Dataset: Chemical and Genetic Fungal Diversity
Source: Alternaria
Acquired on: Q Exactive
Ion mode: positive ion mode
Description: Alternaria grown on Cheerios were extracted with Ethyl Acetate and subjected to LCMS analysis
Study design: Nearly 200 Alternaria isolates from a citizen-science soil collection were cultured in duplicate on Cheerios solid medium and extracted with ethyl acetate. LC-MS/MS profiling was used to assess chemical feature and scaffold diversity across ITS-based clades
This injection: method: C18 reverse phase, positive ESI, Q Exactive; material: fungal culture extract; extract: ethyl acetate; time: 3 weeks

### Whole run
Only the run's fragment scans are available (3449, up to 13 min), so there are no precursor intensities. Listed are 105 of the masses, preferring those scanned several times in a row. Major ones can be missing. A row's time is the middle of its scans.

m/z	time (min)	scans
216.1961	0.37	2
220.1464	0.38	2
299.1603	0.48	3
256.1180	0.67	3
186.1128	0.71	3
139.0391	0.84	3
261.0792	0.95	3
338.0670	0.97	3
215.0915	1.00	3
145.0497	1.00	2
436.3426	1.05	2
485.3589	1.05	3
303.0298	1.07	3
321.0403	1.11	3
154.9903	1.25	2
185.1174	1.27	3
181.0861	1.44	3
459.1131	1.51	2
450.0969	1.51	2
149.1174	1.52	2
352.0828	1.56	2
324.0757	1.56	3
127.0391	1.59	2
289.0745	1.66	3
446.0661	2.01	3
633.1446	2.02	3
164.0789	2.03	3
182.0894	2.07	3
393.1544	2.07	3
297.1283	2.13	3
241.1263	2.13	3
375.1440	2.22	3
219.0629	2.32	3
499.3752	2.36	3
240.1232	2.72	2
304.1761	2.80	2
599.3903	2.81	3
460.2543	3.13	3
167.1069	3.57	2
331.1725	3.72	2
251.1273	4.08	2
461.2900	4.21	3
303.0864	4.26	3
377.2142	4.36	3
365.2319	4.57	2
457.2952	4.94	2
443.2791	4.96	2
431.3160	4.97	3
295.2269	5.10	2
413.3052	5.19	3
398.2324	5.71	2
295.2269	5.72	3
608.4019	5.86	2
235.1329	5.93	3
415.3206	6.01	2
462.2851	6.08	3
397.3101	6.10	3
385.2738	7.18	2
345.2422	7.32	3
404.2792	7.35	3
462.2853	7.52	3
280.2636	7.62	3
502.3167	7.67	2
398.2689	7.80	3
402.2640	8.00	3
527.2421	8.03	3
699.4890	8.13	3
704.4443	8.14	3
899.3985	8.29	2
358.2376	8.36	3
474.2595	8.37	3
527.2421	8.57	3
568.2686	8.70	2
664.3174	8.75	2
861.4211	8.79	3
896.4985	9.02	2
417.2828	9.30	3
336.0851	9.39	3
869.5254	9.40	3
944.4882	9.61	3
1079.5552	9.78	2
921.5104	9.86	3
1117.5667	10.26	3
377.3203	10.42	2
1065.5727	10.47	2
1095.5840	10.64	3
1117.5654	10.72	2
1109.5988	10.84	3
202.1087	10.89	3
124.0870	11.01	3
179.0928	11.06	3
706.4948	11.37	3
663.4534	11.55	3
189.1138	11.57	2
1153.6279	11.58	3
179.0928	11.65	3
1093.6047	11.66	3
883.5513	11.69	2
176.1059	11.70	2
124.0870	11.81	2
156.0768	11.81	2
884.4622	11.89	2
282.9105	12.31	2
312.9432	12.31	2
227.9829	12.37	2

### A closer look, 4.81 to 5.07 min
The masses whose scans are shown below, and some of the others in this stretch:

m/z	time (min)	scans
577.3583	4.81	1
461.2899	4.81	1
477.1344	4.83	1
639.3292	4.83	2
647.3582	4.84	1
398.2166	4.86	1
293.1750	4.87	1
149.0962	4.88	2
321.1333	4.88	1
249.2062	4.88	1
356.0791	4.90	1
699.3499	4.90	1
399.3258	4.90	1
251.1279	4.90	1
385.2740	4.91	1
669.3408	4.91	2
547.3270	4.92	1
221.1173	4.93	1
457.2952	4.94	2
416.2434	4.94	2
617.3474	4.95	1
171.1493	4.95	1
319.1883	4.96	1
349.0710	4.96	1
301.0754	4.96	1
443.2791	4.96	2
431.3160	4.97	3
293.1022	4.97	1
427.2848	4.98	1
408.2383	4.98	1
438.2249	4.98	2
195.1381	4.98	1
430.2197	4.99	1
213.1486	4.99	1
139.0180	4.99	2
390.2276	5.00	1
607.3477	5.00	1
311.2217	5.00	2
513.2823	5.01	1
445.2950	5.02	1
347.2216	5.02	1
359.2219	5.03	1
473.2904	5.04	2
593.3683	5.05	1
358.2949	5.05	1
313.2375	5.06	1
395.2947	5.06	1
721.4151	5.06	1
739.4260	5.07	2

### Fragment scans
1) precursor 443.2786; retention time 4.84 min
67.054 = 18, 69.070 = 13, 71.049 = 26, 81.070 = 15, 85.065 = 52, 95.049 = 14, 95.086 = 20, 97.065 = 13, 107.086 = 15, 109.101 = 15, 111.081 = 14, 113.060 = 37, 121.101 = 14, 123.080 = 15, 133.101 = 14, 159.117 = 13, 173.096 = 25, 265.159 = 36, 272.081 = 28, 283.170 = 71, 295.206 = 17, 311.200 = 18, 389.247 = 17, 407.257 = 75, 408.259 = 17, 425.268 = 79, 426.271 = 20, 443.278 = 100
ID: Composition C27H39O5+; not identified further.

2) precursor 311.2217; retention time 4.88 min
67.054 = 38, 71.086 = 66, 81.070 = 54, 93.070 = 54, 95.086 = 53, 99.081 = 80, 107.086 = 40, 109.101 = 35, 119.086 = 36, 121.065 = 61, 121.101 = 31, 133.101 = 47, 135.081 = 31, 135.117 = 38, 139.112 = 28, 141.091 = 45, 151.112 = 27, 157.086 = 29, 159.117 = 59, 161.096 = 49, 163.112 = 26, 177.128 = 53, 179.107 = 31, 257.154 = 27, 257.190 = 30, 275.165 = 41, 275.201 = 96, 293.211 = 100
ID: Composition C18H31O4+; not identified further.

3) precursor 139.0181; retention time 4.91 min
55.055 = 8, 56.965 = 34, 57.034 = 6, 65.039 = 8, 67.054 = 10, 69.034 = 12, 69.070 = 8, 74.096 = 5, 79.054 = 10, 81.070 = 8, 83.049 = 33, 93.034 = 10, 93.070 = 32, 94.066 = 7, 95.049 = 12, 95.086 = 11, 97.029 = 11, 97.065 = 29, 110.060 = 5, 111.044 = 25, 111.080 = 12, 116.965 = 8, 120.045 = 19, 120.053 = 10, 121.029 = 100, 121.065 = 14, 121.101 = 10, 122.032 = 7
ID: Probably not a sample metabolite as such: calcium adduct ion, CaC4H7N2O+. A better scan would help confirm this.

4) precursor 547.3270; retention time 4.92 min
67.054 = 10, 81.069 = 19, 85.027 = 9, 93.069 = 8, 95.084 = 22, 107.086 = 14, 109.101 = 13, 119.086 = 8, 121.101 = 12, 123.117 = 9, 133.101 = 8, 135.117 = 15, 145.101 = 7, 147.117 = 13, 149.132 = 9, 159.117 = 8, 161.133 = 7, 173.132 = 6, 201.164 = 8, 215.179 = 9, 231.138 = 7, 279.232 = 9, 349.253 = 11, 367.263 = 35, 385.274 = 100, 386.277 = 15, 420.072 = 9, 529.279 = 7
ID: Fragment formulas: 385.274 C25H37O3+, 367.263 C25H35O2+, 135.117 C10H15+, 81.069 C6H9+. Likely formula C31H46O8 ([M+H]+, ion C31H47O8+).

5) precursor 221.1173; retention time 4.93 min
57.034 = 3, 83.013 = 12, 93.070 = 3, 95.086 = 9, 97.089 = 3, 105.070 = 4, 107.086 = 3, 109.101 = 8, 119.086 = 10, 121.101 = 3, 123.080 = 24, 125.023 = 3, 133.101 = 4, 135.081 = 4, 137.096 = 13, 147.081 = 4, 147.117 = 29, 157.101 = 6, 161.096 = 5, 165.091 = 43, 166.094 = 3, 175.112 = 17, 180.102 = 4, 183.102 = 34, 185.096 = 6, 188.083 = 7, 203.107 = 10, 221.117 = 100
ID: Composition C13H17O3+; not identified further.

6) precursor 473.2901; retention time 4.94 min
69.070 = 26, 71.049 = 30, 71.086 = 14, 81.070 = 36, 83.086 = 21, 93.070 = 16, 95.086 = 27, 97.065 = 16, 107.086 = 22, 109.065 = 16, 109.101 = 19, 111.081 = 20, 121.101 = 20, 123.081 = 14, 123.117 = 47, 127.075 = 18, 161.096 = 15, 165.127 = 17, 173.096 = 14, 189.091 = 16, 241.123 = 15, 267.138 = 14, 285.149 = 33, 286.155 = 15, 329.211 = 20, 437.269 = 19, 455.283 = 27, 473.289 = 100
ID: Fragment formulas: 123.117 C9H15+, 81.070 C6H9+. Ion formula probably C28H41O6+.

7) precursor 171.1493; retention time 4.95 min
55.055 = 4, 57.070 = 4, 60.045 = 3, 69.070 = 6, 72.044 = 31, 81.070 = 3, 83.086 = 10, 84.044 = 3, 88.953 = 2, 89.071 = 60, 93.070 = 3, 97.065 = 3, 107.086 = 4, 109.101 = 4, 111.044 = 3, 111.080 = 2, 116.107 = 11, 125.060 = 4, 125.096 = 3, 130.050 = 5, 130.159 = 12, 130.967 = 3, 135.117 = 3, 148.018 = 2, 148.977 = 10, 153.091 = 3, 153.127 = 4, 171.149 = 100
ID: Fragments: 116.107 C6H14NO+, 89.071 C3H9N2O+, 83.086 C6H11+, 72.044 C3H6NO+, 69.070 C5H9+, 55.055 C4H7+. Likely formula C9H18N2O ([M+H]+, ion C9H19N2O+).

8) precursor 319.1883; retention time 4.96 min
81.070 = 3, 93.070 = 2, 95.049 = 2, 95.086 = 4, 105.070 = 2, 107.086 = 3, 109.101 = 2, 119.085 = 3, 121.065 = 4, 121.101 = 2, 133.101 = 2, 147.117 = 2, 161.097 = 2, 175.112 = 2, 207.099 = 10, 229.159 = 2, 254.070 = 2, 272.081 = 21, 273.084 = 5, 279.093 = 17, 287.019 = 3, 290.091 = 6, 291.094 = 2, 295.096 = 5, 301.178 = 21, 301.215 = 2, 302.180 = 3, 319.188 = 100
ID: Ion formula probably C17H28NaO4+. This ion alone may not settle the call.

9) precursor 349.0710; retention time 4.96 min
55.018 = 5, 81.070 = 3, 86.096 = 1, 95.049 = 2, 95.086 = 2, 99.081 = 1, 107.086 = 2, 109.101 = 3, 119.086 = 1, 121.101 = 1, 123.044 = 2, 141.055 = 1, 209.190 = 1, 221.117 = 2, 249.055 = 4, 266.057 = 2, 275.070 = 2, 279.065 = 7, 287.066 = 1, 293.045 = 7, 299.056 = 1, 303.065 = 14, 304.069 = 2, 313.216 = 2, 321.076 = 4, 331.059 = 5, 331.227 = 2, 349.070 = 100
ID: Composition C20H13O6+; not identified further.

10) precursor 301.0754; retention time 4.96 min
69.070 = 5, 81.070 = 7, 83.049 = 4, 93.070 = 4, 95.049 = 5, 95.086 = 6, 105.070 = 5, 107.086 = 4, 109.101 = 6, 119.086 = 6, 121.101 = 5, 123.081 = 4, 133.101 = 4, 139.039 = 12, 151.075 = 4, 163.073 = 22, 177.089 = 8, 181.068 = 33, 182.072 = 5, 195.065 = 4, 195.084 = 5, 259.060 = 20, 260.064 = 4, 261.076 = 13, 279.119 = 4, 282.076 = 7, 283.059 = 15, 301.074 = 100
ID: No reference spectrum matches. No confident formula. Small ions: 139.039 C7H7O3+, 119.086 C9H11+, 109.101 C8H13+, 95.086 C7H11+, 81.070 C6H9+.

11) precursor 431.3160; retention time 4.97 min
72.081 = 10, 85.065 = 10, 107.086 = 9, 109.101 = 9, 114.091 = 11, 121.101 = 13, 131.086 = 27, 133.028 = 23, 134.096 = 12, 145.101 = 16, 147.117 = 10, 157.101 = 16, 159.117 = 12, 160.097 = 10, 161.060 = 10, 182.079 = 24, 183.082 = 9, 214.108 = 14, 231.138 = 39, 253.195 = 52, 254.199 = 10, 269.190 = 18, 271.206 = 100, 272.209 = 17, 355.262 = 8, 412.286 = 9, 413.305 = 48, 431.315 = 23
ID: Assigned product ions: 413.305 C27H41O3+, 271.206 C19H27O+, 253.195 C19H25+. Composition C27H43O4+; not identified further. Likely class: Steroids and steroid derivatives.

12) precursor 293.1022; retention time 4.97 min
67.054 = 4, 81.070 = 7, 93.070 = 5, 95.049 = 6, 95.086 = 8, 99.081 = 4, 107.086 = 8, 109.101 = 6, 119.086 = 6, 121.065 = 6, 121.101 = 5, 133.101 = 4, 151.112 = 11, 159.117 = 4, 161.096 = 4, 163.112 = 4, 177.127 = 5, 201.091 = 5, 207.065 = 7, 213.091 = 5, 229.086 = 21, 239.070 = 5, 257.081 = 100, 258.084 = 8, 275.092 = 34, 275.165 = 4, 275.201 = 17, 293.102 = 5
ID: [M+H]+ of C15H16O6; probably Altenuene, COc1cc(O)c2c(c1)C1=CC(O)C(O)CC1(C)OC2=O or a near isomer.
Candidates for C15H16O6 [M+H]+, with the chance of each: Altenuene, COc1cc(O)c2c(c1)C1=CC(O)C(O)CC1(C)OC2=O 0.48; none of these 0.52

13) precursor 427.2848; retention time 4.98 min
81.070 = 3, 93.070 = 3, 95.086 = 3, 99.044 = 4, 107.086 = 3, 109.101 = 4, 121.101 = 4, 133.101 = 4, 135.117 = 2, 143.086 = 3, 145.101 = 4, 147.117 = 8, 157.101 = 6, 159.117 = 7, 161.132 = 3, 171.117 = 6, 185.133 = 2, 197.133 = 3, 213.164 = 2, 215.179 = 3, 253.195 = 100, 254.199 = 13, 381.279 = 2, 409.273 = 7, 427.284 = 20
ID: Fragment formulas: 253.195 C19H25+, 147.117 C11H15+. Composition C27H39O4+; not identified further. Likely class: Steroids and steroid derivatives.

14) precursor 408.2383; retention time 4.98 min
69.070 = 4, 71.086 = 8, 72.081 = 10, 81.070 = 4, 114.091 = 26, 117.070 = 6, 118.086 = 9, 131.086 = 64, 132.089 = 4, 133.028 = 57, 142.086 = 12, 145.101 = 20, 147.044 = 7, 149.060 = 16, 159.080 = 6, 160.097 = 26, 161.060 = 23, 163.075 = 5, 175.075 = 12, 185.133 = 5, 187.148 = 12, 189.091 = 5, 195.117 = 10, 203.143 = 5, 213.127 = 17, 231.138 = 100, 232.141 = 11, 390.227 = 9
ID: Fragments: 231.138 C15H19O2+, 133.028 C8H5O2+, 131.086 C10H11+. Likely formula C22H33NO6 ([M+H]+, ion C22H34NO6+). Likely class: Naphthofurans.
Candidates for C22H33NO6 [M+H]+, with the chance of each: Berkedrimane B, CC(=O)NC(C(=O)OC1CCC(C)(C)C2CC=C3C(=O)OCC3(O)C12C)C(C)C 0.47; Minioluteumide D, CC(=O)NC(C(=O)OC1CCC(C)(C)C2CC(O)C3=C(COC3=O)C12C)C(C)C 0.08; none of these 0.45

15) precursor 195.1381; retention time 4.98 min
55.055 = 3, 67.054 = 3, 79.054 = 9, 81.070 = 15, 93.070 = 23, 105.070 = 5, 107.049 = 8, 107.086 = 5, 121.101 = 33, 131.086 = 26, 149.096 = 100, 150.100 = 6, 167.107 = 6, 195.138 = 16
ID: Fragment formulas: 149.096 C10H13O+, 131.086 C10H11+, 121.101 C9H13+, 93.070 C7H9+. Likely formula C12H18O2 ([M+H]+, ion C12H19O2+).

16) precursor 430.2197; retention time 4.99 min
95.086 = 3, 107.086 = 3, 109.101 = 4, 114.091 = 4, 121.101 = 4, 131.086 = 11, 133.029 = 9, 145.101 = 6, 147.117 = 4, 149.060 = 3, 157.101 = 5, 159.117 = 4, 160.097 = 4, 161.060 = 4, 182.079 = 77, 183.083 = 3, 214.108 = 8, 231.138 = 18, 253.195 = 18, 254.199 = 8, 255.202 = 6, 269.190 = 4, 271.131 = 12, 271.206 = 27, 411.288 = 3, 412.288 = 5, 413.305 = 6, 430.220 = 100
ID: Comes out with scan 14, and together they fit one molecule, C22H33NO6, as [M+H]+ there and [M+Na]+ here. Tentatively Berkedrimane B, CC(=O)NC(C(=O)OC1CCC(C)(C)C2CC=C3C(=O)OCC3(O)C12C)C(C)C or a related isomer (C22H33NO6, [M+Na]+).
Candidates for C22H33NO6 [M+Na]+, with the chance of each: Berkedrimane B, CC(=O)NC(C(=O)OC1CCC(C)(C)C2CC=C3C(=O)OCC3(O)C12C)C(C)C 0.19; Minioluteumide E, CC(=O)NC(C(=O)OC1CC2C(C)(C)CCC(O)C2(C)C2=C1C(=O)OC2)C(C)C 0.04; Minioluteumide D, CC(=O)NC(C(=O)OC1CCC(C)(C)C2CC(O)C3=C(COC3=O)C12C)C(C)C 0.03; none of these 0.74

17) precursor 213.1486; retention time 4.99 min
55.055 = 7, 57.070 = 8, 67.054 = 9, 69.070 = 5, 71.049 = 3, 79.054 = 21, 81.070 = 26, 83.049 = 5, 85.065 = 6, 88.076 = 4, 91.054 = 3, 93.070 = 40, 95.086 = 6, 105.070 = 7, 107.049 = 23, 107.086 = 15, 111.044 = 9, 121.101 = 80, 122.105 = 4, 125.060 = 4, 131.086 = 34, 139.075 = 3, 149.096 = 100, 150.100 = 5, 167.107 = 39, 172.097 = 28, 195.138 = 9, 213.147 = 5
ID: Composition C12H21O3+; not identified further.

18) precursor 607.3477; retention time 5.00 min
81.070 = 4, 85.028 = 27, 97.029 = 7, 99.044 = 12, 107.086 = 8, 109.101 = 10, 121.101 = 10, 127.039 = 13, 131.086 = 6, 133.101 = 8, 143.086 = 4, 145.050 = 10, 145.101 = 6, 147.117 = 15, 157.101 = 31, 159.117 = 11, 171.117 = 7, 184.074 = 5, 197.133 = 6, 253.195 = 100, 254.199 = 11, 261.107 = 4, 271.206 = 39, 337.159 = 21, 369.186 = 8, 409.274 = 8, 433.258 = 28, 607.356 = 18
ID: Likely formula C33H50O10 ([M+H]+, ion C33H51O10+). Likely class: Steroids and steroid derivatives.

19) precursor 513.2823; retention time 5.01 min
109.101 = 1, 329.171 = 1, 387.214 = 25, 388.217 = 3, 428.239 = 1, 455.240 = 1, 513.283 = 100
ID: Likely formula C28H42O7 ([M+Na]+, ion C28H42NaO7+).

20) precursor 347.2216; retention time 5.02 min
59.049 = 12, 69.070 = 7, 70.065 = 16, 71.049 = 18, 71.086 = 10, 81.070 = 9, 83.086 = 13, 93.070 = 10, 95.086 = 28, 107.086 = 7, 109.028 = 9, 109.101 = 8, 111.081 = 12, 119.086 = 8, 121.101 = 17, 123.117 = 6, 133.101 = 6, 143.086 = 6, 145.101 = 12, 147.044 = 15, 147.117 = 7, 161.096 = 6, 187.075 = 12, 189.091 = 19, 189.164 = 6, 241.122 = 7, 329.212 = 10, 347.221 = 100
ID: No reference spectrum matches. No confident formula. Precursor loses H2O to 329.212. Small ions: 121.101 C9H13+, 95.086 C7H11+, 83.086 C6H11+, 71.049 C4H7O+, 70.065 C4H8N+.

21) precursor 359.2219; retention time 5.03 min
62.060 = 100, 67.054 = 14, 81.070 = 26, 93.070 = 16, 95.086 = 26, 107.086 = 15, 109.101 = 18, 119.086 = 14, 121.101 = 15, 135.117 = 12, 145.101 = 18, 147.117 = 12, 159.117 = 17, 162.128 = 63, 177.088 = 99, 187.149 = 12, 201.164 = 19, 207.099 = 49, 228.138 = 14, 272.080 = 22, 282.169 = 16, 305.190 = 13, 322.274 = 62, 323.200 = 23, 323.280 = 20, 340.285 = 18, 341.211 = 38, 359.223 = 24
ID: Composition C22H31O4+; not identified further. A better scan would help confirm this. Much of the strong signal is not assigned to this ion.

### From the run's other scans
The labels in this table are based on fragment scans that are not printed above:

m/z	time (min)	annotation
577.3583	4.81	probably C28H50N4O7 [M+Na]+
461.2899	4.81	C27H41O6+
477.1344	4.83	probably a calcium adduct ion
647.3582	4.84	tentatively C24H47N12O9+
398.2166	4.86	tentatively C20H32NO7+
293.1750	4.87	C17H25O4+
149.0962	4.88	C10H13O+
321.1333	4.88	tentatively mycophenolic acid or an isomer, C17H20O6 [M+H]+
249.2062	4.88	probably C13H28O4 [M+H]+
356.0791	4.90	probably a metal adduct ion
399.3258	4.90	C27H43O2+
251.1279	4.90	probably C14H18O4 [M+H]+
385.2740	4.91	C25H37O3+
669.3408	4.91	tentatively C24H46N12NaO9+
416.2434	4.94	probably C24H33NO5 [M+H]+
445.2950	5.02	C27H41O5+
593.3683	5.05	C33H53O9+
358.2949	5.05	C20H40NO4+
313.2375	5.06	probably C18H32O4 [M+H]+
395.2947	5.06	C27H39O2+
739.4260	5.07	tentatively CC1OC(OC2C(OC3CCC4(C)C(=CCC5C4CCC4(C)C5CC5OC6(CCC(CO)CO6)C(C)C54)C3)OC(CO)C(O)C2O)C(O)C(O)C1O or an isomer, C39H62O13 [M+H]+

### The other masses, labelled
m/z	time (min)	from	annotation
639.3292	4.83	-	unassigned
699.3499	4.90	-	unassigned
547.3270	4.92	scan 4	probably C31H46O8 [M+H]+
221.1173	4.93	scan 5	C13H17O3+
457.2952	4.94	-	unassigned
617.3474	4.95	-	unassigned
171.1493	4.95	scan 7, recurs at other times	probably C9H18N2O [M+H]+ (perhaps background, or a peak's tail)
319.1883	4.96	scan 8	tentatively C17H28NaO4+
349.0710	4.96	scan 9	C20H13O6+
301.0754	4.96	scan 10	unassigned
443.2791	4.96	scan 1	C27H39O5+
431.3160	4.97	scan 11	C27H43O4+
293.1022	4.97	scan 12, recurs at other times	likely Altenuene or an isomer, C15H16O6 [M+H]+ (perhaps background, or a peak's tail)
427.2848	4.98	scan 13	C27H39O4+
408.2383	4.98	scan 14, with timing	probably [M+H]+ of the molecule that gives 430.2197 (tentatively Berkedrimane B or an isomer)
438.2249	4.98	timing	probably [M+Na]+ of the molecule that gives 416.2434 (C24H33NO5)
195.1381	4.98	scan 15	probably C12H18O2 [M+H]+
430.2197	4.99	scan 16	tentatively Berkedrimane B or an isomer, C22H33NO6 [M+Na]+
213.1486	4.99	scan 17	C12H21O3+
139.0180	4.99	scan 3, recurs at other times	probably a calcium adduct ion (perhaps background, or a peak's tail)
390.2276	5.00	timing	probably [M+H-H2O]+ of the molecule that gives 430.2197 (tentatively Berkedrimane B or an isomer)
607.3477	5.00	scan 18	probably C33H50O10 [M+H]+
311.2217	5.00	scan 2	C18H31O4+
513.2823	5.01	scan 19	probably C28H42O7 [M+Na]+
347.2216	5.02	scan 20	unassigned
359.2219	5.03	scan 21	probably C22H31O4+ (the spectrum may be mixed)
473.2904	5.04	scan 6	tentatively C28H41O6+
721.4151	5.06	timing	probably [M+H-H2O]+ of the molecule that gives 739.4260 (C39H62O13)

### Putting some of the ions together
- At 4.94 min, 2 masses probably come from one molecule, C24H33NO5: 416.2434 [M+H]+ and 438.2249 [M+Na]+.
- At 4.99 min, 3 masses probably come from one molecule, tentatively Berkedrimane B or an isomer (C22H33NO6): 430.2197 [M+Na]+, 408.2383 [M+H]+ and 390.2276 [M+H-H2O]+.
- At 5.07 min, 2 masses probably come from one molecule, tentatively CC1OC(OC2C(OC3CCC4(C)C(=CCC5C4CCC4(C)C5CC5OC6(CCC(CO)CO6)C(C)C54)C3)OC(CO)C(O)C2O)C(O)C(O)C1O or an isomer (C39H62O13): 739.4260 [M+H]+ and 721.4151 [M+H-H2O]+.